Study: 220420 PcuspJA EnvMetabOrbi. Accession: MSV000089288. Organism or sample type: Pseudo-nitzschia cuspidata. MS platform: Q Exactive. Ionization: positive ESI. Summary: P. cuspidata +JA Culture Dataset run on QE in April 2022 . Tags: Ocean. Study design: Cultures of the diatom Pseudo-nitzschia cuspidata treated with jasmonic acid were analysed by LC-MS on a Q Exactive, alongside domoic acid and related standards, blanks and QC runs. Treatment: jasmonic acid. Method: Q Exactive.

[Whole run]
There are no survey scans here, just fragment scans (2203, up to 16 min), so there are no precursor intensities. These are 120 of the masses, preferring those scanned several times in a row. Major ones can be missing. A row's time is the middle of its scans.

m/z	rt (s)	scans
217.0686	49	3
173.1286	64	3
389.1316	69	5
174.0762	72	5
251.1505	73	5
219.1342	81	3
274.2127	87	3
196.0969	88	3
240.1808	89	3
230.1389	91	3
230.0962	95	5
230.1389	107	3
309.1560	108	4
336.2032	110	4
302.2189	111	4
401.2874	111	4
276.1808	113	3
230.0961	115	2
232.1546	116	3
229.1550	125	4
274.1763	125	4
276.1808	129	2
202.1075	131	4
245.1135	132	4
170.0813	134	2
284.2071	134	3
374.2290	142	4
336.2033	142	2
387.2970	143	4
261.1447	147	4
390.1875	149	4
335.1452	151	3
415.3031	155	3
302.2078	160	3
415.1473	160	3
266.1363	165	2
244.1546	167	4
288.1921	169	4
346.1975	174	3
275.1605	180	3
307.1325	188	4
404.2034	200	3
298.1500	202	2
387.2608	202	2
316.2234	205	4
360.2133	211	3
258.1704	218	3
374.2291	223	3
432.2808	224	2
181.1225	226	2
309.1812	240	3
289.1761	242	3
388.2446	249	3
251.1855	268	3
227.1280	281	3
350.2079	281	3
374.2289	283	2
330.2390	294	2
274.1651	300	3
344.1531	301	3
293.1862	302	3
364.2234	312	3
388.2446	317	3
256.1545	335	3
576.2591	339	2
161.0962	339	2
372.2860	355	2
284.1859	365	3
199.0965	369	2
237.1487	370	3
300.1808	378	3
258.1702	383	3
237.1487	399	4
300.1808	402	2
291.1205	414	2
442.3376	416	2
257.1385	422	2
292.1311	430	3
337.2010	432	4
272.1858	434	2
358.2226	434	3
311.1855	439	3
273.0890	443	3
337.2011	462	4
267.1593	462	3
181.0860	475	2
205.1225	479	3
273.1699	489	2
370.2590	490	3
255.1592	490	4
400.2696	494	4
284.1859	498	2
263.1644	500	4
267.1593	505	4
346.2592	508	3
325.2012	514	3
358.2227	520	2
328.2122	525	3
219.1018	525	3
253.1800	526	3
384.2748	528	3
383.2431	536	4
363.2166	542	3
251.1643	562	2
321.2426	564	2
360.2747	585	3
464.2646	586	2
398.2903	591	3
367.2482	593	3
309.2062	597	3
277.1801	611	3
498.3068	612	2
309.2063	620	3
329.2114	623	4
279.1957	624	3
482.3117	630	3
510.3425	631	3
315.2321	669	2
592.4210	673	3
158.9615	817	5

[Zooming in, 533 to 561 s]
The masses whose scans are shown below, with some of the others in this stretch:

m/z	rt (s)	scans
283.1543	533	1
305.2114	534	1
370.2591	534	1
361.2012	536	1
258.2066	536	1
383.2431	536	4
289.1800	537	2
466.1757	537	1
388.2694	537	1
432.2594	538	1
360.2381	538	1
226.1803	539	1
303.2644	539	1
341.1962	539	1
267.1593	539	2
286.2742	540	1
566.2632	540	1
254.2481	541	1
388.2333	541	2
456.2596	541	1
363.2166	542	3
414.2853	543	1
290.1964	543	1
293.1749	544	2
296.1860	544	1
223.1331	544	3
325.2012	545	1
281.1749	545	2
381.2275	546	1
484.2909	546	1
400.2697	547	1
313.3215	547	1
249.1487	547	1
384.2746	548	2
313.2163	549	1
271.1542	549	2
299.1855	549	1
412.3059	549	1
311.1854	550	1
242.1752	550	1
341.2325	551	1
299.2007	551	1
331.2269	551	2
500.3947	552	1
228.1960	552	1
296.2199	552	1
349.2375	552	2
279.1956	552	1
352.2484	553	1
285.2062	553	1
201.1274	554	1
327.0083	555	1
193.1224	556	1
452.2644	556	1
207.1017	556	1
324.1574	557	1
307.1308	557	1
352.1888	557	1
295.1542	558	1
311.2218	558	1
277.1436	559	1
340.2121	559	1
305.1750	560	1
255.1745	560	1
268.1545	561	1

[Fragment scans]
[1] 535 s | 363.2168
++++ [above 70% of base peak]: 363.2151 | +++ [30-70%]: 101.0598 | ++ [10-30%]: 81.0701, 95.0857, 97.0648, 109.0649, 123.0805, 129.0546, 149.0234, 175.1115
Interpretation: Likely formula C21H30O5 ([M+H]+, ion C21H31O5+).
Fragment ions:
363.2151 = C21H31O5+ precursor
175.1115 = C12H15O+ (C9H16O4 lost)
149.0234 = C8H5O3+
129.0546 = C6H9O3+
109.0649 = C7H9O+
101.0598 = C5H9O2+
97.0648 = C6H9O+
95.0857 = C7H11+
81.0701 = C6H9+
Candidates for C21H30O5 [M+H]+, with the chance of each:
O=C(O)CCCC(O)C(O)C=CC=CC#CC=CC(O)C1CCCCC1 (4%)
Hydrocortisone, CC12CCC(=O)C=C1CCC1C2C(O)CC2(C)C1CCC2(O)C(=O)CO (4%)
something else (92%)

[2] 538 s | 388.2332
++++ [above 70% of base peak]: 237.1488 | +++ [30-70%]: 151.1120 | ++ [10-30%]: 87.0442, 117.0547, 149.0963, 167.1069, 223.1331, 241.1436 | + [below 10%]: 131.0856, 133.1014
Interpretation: Likely formula C19H30O7 ([M+NH4]+, ion C19H34NO7+).
Fragment ions:
241.1436 = C13H21O4+ (C6H13NO3 lost)
237.1488 = C14H21O3+ (C5H13NO4 lost)
223.1331 = C13H19O3+ (C6H15NO4 lost)
167.1069 = C10H15O2+
151.1120 = C10H15O+
149.0963 = C10H13O+
131.0856 = C10H11+
117.0547 = C5H9O3+
87.0442 = C4H7O2+

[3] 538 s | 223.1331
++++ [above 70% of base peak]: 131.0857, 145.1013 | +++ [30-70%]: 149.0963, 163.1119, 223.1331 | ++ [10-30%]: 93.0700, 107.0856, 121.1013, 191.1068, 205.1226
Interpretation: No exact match. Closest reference: Methyl jasmonate, CCC=CCC1C(=O)CCC1CC(=O)OC ([M+H]+ 225.1485), shifted by -2.0157 (-H2). Ion C13H19O3+, neutral C13H18O3. Reads as two fewer hydrogens (one more ring or double bond). The link is tentative.
Fragment ions:
223.1331 = C13H19O3+ precursor
205.1226 = C13H17O2+ (H2O lost)
191.1068 = C12H15O2+ (CH4O lost)
163.1119 = C11H15O+ (C2H4O2 lost)
149.0963 = C10H13O+ (C3H6O2 lost)
145.1013 = C11H13+ (C2H6O3 lost)
131.0857 = C10H11+ (C3H8O3 lost)
107.0856 = C8H11+ (C5H8O3 lost)
93.0700 = C7H9+ (C6H10O3 lost)

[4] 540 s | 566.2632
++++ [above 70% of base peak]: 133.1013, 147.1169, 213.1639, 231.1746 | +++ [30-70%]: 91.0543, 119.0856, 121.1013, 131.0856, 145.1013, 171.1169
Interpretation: A weak lead: SQMG 16:4, C25H40O11S, [M+NH4]+.
Fragment ions:
231.1746 = C16H23O+
213.1639 = C16H21+
171.1169 = C13H15+
147.1169 = C11H15+
145.1013 = C11H13+
131.0856 = C10H11+
119.0856 = C9H11+
91.0543 = C7H7+

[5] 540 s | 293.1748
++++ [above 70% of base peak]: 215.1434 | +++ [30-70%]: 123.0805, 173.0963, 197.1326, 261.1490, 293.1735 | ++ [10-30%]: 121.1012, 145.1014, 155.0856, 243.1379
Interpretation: Composition C17H25O4+; not identified further. This scan alone may not settle the call.
Fragment ions:
293.1735 = C17H25O4+ precursor
261.1490 = C16H21O3+ (CH4O lost)
243.1379 = C16H19O2+
215.1434 = C15H19O+ (C2H6O3 lost)
197.1326 = C15H17+
173.0963 = C12H13O+ (C5H12O3 lost)
155.0856 = C12H11+
145.1014 = C11H13+ (C6H12O4 lost)

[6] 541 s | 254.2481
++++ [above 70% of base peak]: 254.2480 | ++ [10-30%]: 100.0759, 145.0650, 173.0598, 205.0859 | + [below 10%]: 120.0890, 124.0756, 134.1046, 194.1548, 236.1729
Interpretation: Best ion formula, uncertain: C16H32NO+.

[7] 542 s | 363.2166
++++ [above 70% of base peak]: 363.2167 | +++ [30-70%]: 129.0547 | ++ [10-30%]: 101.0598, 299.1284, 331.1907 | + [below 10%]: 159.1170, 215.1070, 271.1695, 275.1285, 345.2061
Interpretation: Likely formula C21H30O5 ([M+H]+, ion C21H31O5+).
Fragment ions:
363.2167 = C21H31O5+ precursor
345.2061 = C21H29O4+ (H2O lost)
331.1907 = C20H27O4+ (CH4O lost)
275.1285 = C16H19O4+ (C5H12O lost)
271.1695 = C18H23O2+ (C3H8O3 lost)
215.1070 = C14H15O2+ (C7H16O3 lost)
159.1170 = C12H15+
129.0547 = C6H9O3+
101.0598 = C5H9O2+

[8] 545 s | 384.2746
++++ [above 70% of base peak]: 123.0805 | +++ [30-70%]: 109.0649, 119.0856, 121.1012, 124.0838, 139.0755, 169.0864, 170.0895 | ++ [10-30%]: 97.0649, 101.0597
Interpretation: Likely formula C21H34O5 ([M+NH4]+, ion C21H38NO5+). This scan alone may not settle the call.
Fragment ions:
169.0864 = C9H13O3+
139.0755 = C8H11O2+
119.0856 = C9H11+
109.0649 = C7H9O+
101.0597 = C5H9O2+
97.0649 = C6H9O+

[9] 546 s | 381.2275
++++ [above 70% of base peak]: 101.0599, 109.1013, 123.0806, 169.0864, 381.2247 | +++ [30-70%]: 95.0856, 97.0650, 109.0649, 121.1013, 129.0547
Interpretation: Candidate ion formulas, none certain: C21H33O6+ 0.89. Assuming C21H33O6+: assigned ions: 169.0864 C9H13O3+, 129.0547 C6H9O3+, 109.1013 C8H13+, 109.0649 C7H9O+, 101.0599 C5H9O2+, 97.0650 C6H9O+, 95.0856 C7H11+. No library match. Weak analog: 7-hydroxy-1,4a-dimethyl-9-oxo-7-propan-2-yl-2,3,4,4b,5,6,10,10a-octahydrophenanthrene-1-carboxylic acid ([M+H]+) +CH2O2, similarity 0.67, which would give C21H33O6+.

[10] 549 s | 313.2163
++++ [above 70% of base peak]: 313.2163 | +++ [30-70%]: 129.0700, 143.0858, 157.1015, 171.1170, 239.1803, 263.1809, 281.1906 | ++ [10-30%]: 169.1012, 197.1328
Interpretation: Composition C21H29O2+; not identified further.
Fragment ions:
313.2163 = C21H29O2+ precursor
281.1906 = C20H25O+ (CH4O lost)
239.1803 = C18H23+ (C3H6O2 lost)
197.1328 = C15H17+ (C6H12O2 lost)
171.1170 = C13H15+ (C8H14O2 lost)
169.1012 = C13H13+ (C8H16O2 lost)
157.1015 = C12H13+ (C9H16O2 lost)
143.0858 = C11H11+ (C10H18O2 lost)
129.0700 = C10H9+ (C11H20O2 lost)

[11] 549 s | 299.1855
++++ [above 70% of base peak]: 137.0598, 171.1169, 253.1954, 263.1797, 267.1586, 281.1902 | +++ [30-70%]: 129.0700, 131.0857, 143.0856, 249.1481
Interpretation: Best ion formula, uncertain: C16H27O5+.
Fragment ions:
267.1586 = C15H23O4+ (CH4O lost)
249.1481 = C15H21O3+
171.1169 = C13H15+
143.0856 = C11H11+
137.0598 = C8H9O2+ (C8H18O3 lost)
131.0857 = C10H11+
129.0700 = C10H9+

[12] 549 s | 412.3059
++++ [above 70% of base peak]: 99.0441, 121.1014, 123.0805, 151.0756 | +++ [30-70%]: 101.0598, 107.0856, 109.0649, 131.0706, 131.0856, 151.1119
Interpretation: Composition C23H42NO5+; not identified further.
Fragment ions:
151.1119 = C10H15O+
151.0756 = C9H11O2+
131.0856 = C10H11+
131.0706 = C6H11O3+
109.0649 = C7H9O+
107.0856 = C8H11+
101.0598 = C5H9O2+
99.0441 = C5H7O2+

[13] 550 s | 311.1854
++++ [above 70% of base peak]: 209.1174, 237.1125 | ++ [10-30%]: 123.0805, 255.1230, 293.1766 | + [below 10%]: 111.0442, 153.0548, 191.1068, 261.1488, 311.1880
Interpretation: Best ion formula, uncertain: C17H27O5+.
Fragment ions:
311.1880 = C17H27O5+ precursor
261.1488 = C16H21O3+
255.1230 = C13H19O5+ (C4H8 lost)
237.1125 = C13H17O4+ (C4H10O lost)
209.1174 = C12H17O3+ (C5H10O2 lost)
191.1068 = C12H15O2+ (C5H12O3 lost)
153.0548 = C8H9O3+ (C9H18O2 lost)
111.0442 = C6H7O2+

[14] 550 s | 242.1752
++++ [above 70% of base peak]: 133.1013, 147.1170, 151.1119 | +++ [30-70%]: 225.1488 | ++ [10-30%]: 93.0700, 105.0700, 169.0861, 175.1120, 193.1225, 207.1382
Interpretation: Composition C13H24NO3+; not identified further.
Fragment ions:
225.1488 = C13H21O3+ (NH3 lost)
207.1382 = C13H19O2+ (H2O + NH3 lost)
193.1225 = C12H17O2+
175.1120 = C12H15O+
169.0861 = C9H13O3+ (C4H11N lost)
151.1119 = C10H15O+ (C3H9NO2 lost)
147.1170 = C11H15+
105.0700 = C8H9+
93.0700 = C7H9+ (C6H15NO3 lost)

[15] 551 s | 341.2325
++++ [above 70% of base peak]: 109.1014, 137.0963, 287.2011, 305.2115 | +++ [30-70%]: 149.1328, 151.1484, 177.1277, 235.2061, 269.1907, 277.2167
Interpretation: Composition C19H33O5+; not identified further.
Fragment ions:
305.2115 = C19H29O3+ (2 H2O lost)
287.2011 = C19H27O2+ (3 H2O lost)
277.2167 = C18H29O2+ (CH2O2 + H2O lost)
269.1907 = C19H25O+
235.2061 = C16H27O+ (C3H6O4 lost)
177.1277 = C12H17O+ (C7H16O4 lost)
151.1484 = C11H19+ (C8H14O5 lost)
149.1328 = C11H17+ (C8H16O5 lost)
137.0963 = C9H13O+
109.1014 = C8H13+

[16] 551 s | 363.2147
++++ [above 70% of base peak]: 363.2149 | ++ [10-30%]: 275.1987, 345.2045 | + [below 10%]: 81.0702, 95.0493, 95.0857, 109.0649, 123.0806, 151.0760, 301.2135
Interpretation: Best ion formula, uncertain: C19H32NaO5+.
Fragment ions:
363.2149 = C19H32NaO5+ precursor
345.2045 = C19H30NaO4+ (H2O lost)
301.2135 = C18H30NaO2+ (CH2O3 lost)
275.1987 = C16H28NaO2+ (C3H4O3 lost)
151.0760 = C9H11O2+
109.0649 = C7H9O+
95.0857 = C7H11+
95.0493 = C6H7O+
81.0702 = C6H9+

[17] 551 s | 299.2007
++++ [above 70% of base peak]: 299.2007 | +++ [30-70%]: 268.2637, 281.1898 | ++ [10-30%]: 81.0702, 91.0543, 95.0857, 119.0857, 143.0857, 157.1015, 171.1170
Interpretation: Composition C20H27O2+; not identified further.
Fragment ions:
299.2007 = C20H27O2+ precursor
281.1898 = C20H25O+ (H2O lost)
171.1170 = C13H15+ (C7H12O2 lost)
157.1015 = C12H13+ (C8H14O2 lost)
143.0857 = C11H11+ (C9H16O2 lost)
119.0857 = C9H11+ (C11H16O2 lost)
95.0857 = C7H11+
91.0543 = C7H7+
81.0702 = C6H9+

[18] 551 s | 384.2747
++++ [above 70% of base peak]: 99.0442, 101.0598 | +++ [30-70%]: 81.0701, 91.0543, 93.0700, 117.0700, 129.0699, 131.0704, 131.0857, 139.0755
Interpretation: Composition C21H38NO5+; not identified further.
Fragment ions:
139.0755 = C8H11O2+
131.0857 = C10H11+
131.0704 = C6H11O3+
129.0699 = C10H9+
117.0700 = C9H9+
101.0598 = C5H9O2+
99.0442 = C5H7O2+
93.0700 = C7H9+
91.0543 = C7H7+
81.0701 = C6H9+

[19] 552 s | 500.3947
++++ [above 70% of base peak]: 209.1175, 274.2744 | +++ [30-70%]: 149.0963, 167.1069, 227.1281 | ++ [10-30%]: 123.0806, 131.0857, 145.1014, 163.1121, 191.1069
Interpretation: Composition C28H54NO6+; not identified further.
Fragment ions:
274.2744 = C16H36NO2+
227.1281 = C12H19O4+
209.1175 = C12H17O3+
191.1069 = C12H15O2+
167.1069 = C10H15O2+
163.1121 = C11H15O+
149.0963 = C10H13O+
145.1014 = C11H13+
131.0857 = C10H11+

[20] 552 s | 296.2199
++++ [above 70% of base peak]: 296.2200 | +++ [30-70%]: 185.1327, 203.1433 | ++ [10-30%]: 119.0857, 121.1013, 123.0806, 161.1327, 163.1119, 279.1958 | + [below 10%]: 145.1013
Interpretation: No confident formula. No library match.

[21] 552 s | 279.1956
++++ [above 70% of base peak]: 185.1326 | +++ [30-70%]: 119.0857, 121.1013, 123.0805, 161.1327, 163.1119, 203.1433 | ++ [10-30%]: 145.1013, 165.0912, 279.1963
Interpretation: Composition C17H27O3+; not identified further.
Fragment ions:
279.1963 = C17H27O3+ precursor
203.1433 = C14H19O+ (C3H8O2 lost)
185.1326 = C14H17+
165.0912 = C10H13O2+ (C7H14O lost)
163.1119 = C11H15O+ (C6H12O2 lost)
161.1327 = C12H17+ (C5H10O3 lost)
145.1013 = C11H13+ (C6H14O3 lost)
119.0857 = C9H11+ (C8H16O3 lost)

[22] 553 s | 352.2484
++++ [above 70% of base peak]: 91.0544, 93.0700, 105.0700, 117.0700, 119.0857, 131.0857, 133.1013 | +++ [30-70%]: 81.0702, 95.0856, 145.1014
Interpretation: Likely formula C20H30O4 ([M+NH4]+, ion C20H34NO4+).
Fragment ions:
145.1014 = C11H13+
131.0857 = C10H11+
119.0857 = C9H11+
117.0700 = C9H9+
105.0700 = C8H9+
95.0856 = C7H11+
93.0700 = C7H9+
91.0544 = C7H7+
81.0702 = C6H9+

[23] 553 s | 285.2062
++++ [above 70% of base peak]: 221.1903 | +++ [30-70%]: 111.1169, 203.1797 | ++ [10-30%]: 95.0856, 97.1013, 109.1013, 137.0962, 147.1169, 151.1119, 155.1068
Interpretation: Composition C16H29O4+; not identified further.
Fragment ions:
221.1903 = C15H25O+ (CH2O2 + H2O lost)
203.1797 = C15H23+
155.1068 = C9H15O2+ (C7H14O2 lost)
151.1119 = C10H15O+ (C6H14O3 lost)
147.1169 = C11H15+
137.0962 = C9H13O+ (C7H16O3 lost)
111.1169 = C8H15+ (C8H14O4 lost)
109.1013 = C8H13+ (C8H16O4 lost)
97.1013 = C7H13+ (C9H16O4 lost)
95.0856 = C7H11+ (C9H18O4 lost)

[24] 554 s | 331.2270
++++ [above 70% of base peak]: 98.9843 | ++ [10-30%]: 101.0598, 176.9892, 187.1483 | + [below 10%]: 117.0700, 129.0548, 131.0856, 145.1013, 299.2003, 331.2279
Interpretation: Comes out with scan 8, and the two masses fit one molecule, C21H34O5, as [M+NH4]+ there and [M+H-2H2O]+ here. That would make the ion C21H31O3+.

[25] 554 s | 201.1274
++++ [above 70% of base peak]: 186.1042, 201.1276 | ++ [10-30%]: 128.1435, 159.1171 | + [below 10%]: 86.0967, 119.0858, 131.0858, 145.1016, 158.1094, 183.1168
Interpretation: Composition C14H17O+; not identified further.
Fragment ions:
201.1276 = C14H17O+ precursor
186.1042 = C13H14O+•
183.1168 = C14H15+ (H2O lost)
159.1171 = C12H15+ (C2H2O lost)
145.1016 = C11H13+ (C3H4O lost)
131.0858 = C10H11+ (C4H6O lost)
119.0858 = C9H11+ (C5H6O lost)

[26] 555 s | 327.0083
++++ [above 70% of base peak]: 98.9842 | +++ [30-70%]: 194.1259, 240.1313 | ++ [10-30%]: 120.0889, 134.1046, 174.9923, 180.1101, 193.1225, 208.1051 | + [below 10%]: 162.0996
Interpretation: Likely formula C9H18Cl3O4P ([M+H]+, ion C9H19Cl3O4P+). Some main peaks are unassigned, so the spectrum may be mixed.

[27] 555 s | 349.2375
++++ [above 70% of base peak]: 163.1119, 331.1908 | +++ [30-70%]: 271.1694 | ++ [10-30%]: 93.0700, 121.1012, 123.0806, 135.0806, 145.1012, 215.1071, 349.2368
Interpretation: Appears at about the same time as scan 8, and the two masses fit one molecule, C21H34O5, as [M+NH4]+ there and [M+H-H2O]+ here. So this ion is probably C21H33O4+.
Fragment ions:
349.2368 = C21H33O4+ precursor
271.1694 = C18H23O2+
163.1119 = C11H15O+ (C10H18O3 lost)
145.1012 = C11H13+
135.0806 = C9H11O+
93.0700 = C7H9+

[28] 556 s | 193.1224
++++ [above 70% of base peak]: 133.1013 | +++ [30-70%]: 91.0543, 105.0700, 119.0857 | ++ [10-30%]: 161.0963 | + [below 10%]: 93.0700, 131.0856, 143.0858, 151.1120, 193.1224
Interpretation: Composition C12H17O2+; not identified further.
Fragment ions:
193.1224 = C12H17O2+ precursor
161.0963 = C11H13O+ (CH4O lost)
151.1120 = C10H15O+ (C2H2O lost)
119.0857 = C9H11+ (C3H6O2 lost)
105.0700 = C8H9+ (C4H8O2 lost)
91.0543 = C7H7+ (C5H10O2 lost)

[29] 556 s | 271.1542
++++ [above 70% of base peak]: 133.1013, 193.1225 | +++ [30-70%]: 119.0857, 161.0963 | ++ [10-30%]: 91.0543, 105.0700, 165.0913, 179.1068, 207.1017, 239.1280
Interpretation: Composition C14H23O5+; not identified further.
Fragment ions:
239.1280 = C13H19O4+ (CH4O lost)
207.1017 = C12H15O3+
193.1225 = C12H17O2+ (C2H6O3 lost)
179.1068 = C11H15O2+ (C3H8O3 lost)
165.0913 = C10H13O2+ (C4H10O3 lost)
161.0963 = C11H13O+
119.0857 = C9H11+ (C5H12O5 lost)
105.0700 = C8H9+ (C6H14O5 lost)
91.0543 = C7H7+ (C7H16O5 lost)

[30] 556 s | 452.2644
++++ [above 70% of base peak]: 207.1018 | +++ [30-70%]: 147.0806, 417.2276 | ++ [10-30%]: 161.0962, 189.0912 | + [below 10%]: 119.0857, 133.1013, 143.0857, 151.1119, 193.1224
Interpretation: Likely formula C24H34O7 ([M+NH4]+, ion C24H38NO7+).
Fragment ions:
417.2276 = C24H33O6+ (H2O + NH3 lost)
207.1018 = C12H15O3+
189.0912 = C12H13O2+
161.0962 = C11H13O+
151.1119 = C10H15O+
147.0806 = C10H11O+
143.0857 = C11H11+
119.0857 = C9H11+

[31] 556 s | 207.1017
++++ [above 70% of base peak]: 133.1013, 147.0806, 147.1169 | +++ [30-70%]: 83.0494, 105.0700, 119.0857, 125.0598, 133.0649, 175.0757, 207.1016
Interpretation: Composition C12H15O3+; not identified further.
Fragment ions:
207.1016 = C12H15O3+ precursor
175.0757 = C11H11O2+ (CH4O lost)
147.0806 = C10H11O+ (C2H4O2 lost)
133.0649 = C9H9O+ (C3H6O2 lost)
125.0598 = C7H9O2+ (C5H6O lost)
119.0857 = C9H11+ (C3H4O3 lost)
105.0700 = C8H9+ (C4H6O3 lost)
83.0494 = C5H7O+ (C7H8O2 lost)

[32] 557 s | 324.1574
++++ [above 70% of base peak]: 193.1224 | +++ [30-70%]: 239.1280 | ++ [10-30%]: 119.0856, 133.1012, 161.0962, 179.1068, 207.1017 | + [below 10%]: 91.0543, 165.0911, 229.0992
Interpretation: Composition C14H27ClNO5+; not identified further.
Fragment ions:
229.0992 = C12H18ClO2+
193.1224 = C12H17O2+
179.1068 = C11H15O2+
165.0911 = C10H13O2+
161.0962 = C11H13O+
119.0856 = C9H11+
91.0543 = C7H7+

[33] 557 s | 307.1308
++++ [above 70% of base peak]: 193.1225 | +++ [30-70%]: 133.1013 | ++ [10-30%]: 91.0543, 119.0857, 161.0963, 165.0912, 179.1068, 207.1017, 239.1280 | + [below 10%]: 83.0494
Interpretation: Best ion formula, uncertain: C14H24ClO5+. This ion alone may not settle the call.
Fragment ions:
239.1280 = C13H19O4+
207.1017 = C12H15O3+
193.1225 = C12H17O2+
179.1068 = C11H15O2+
165.0912 = C10H13O2+
161.0963 = C11H13O+
119.0857 = C9H11+
91.0543 = C7H7+
83.0494 = C5H7O+

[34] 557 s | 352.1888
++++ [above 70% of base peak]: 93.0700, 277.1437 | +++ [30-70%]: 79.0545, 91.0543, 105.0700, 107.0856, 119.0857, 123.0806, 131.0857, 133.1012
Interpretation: By mass alone: 131.0857 C10H11+, 119.0857 C9H11+, 107.0856 C8H11+, 105.0700 C8H9+, 93.0700 C7H9+, 91.0543 C7H7+, 79.0545 C6H7+. Candidate ion formulas, none certain: C15H31NO6P+ 0.09. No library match.

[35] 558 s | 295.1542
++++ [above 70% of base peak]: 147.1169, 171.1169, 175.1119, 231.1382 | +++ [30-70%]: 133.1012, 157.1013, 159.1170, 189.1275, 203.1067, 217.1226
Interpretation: Likely formula C16H22O5 ([M+H]+, ion C16H23O5+).
Fragment ions:
231.1382 = C15H19O2+ (CH2O2 + H2O lost)
217.1226 = C14H17O2+ (C2H6O3 lost)
203.1067 = C13H15O2+ (C3H8O3 lost)
189.1275 = C13H17O+ (C3H6O4 lost)
175.1119 = C12H15O+ (C4H8O4 lost)
171.1169 = C13H15+ (C3H8O5 lost)
159.1170 = C12H15+ (C4H8O5 lost)
157.1013 = C12H13+ (C4H10O5 lost)
147.1169 = C11H15+ (C5H8O5 lost)

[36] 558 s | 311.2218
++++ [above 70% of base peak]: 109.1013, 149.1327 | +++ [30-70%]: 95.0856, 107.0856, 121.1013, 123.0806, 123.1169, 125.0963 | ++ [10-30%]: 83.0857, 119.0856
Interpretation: Composition C18H31O4+; not identified further.
Fragment ions:
149.1327 = C11H17+ (C7H14O4 lost)
125.0963 = C8H13O+ (C10H18O3 lost)
123.1169 = C9H15+ (C9H16O4 lost)
119.0856 = C9H11+ (C9H20O4 lost)
109.1013 = C8H13+
107.0856 = C8H11+
95.0856 = C7H11+
83.0857 = C6H11+

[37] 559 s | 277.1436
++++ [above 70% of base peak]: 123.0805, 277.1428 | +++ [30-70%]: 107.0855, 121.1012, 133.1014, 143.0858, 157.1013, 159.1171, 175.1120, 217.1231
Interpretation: Elutes with scan 35, and together they fit one molecule, C16H22O5, as [M+H]+ there and [M+H-H2O]+ here. That would make the ion C16H21O4+.
Fragment ions:
277.1428 = C16H21O4+ precursor
217.1231 = C14H17O2+ (C2H4O2 lost)
175.1120 = C12H15O+ (C4H6O3 lost)
159.1171 = C12H15+ (C4H6O4 lost)
157.1013 = C12H13+ (C4H8O4 lost)
143.0858 = C11H11+ (C5H10O4 lost)
107.0855 = C8H11+ (C8H10O4 lost)

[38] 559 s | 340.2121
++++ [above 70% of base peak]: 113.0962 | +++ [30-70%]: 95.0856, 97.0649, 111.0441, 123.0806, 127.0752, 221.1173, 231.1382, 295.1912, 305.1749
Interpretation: Composition C18H30NO5+; not identified further.
Fragment ions:
305.1749 = C18H25O4+ (H2O + NH3 lost)
295.1912 = C17H27O4+ (CH3NO lost)
231.1382 = C15H19O2+
221.1173 = C13H17O3+ (C5H13NO2 lost)
127.0752 = C7H11O2+
113.0962 = C7H13O+
111.0441 = C6H7O2+
97.0649 = C6H9O+
95.0856 = C7H11+

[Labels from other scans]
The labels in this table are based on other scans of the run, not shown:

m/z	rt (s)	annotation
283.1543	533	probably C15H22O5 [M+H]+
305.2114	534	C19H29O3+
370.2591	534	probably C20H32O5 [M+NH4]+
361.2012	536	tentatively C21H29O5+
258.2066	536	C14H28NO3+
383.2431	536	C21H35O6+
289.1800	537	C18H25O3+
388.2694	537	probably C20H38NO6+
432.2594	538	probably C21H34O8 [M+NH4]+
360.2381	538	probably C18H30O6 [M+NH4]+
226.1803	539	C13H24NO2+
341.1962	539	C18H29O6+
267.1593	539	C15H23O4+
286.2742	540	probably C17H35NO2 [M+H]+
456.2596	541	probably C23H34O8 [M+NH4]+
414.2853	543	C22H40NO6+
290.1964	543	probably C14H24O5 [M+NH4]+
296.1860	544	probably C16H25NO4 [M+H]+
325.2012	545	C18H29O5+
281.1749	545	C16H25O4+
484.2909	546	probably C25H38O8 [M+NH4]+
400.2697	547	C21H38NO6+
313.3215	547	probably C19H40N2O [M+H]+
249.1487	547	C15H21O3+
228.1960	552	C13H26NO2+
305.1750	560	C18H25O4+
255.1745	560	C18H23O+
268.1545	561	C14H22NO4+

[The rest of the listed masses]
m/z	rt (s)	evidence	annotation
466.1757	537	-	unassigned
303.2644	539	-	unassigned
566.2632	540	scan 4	tentatively SQMG 16:4, C25H40O11S [M+NH4]+
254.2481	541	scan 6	tentatively C16H32NO+
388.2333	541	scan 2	probably C19H30O7 [M+NH4]+
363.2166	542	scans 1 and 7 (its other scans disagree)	probably C21H30O5 [M+H]+
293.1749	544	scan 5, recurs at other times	probably C17H25O4+ (perhaps background, or a peak's tail)
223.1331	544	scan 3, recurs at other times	probably C13H18O3 [M+H]+ (perhaps background, or a peak's tail)
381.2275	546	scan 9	unassigned
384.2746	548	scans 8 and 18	probably C21H34O5 [M+NH4]+
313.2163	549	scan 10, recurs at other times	C21H29O2+ (perhaps background, or a peak's tail)
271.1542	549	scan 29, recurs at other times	C14H23O5+ (perhaps background, or a peak's tail)
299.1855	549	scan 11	tentatively C16H27O5+
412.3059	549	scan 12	C23H42NO5+
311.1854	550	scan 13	tentatively C17H27O5+
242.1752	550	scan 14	C13H24NO3+
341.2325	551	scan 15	C19H33O5+
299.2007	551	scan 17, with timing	probably [M+H-2H2O]+ of the molecule that gives 352.2484 (C20H30O4)
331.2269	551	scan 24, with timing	probably [M+H-2H2O]+ of the molecule that gives 384.2746 (C21H34O5)
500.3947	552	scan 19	C28H54NO6+
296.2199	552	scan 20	unassigned
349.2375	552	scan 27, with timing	probably [M+H-H2O]+ of the molecule that gives 384.2746 (C21H34O5)
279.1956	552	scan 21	C17H27O3+
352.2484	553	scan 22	probably C20H30O4 [M+NH4]+
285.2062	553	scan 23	C16H29O4+
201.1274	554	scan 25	C14H17O+
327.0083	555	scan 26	probably C9H18Cl3O4P [M+H]+ (the spectrum may be mixed)
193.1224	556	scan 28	C12H17O2+
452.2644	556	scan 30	probably C24H34O7 [M+NH4]+
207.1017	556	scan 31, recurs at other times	C12H15O3+ (perhaps background, or a peak's tail)
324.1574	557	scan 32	C14H27ClNO5+
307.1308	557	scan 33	tentatively C14H24ClO5+
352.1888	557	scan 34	unassigned
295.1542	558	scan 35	probably C16H22O5 [M+H]+
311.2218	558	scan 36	C18H31O4+
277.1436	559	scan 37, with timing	probably [M+H-H2O]+ of the molecule that gives 295.1542 (C16H22O5)
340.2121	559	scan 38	C18H30NO5+

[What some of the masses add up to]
- At 548 s, 3 masses probably come from one molecule, C21H34O5: 384.2746 [M+NH4]+, 349.2375 [M+H-H2O]+ and 331.2269 [M+H-2H2O]+.
- At 553 s, 2 masses probably come from one molecule, C20H30O4: 352.2484 [M+NH4]+ and 299.2007 [M+H-2H2O]+.
- At 558 s, 2 masses probably come from one molecule, C16H22O5: 295.1542 [M+H]+ and 277.1436 [M+H-H2O]+.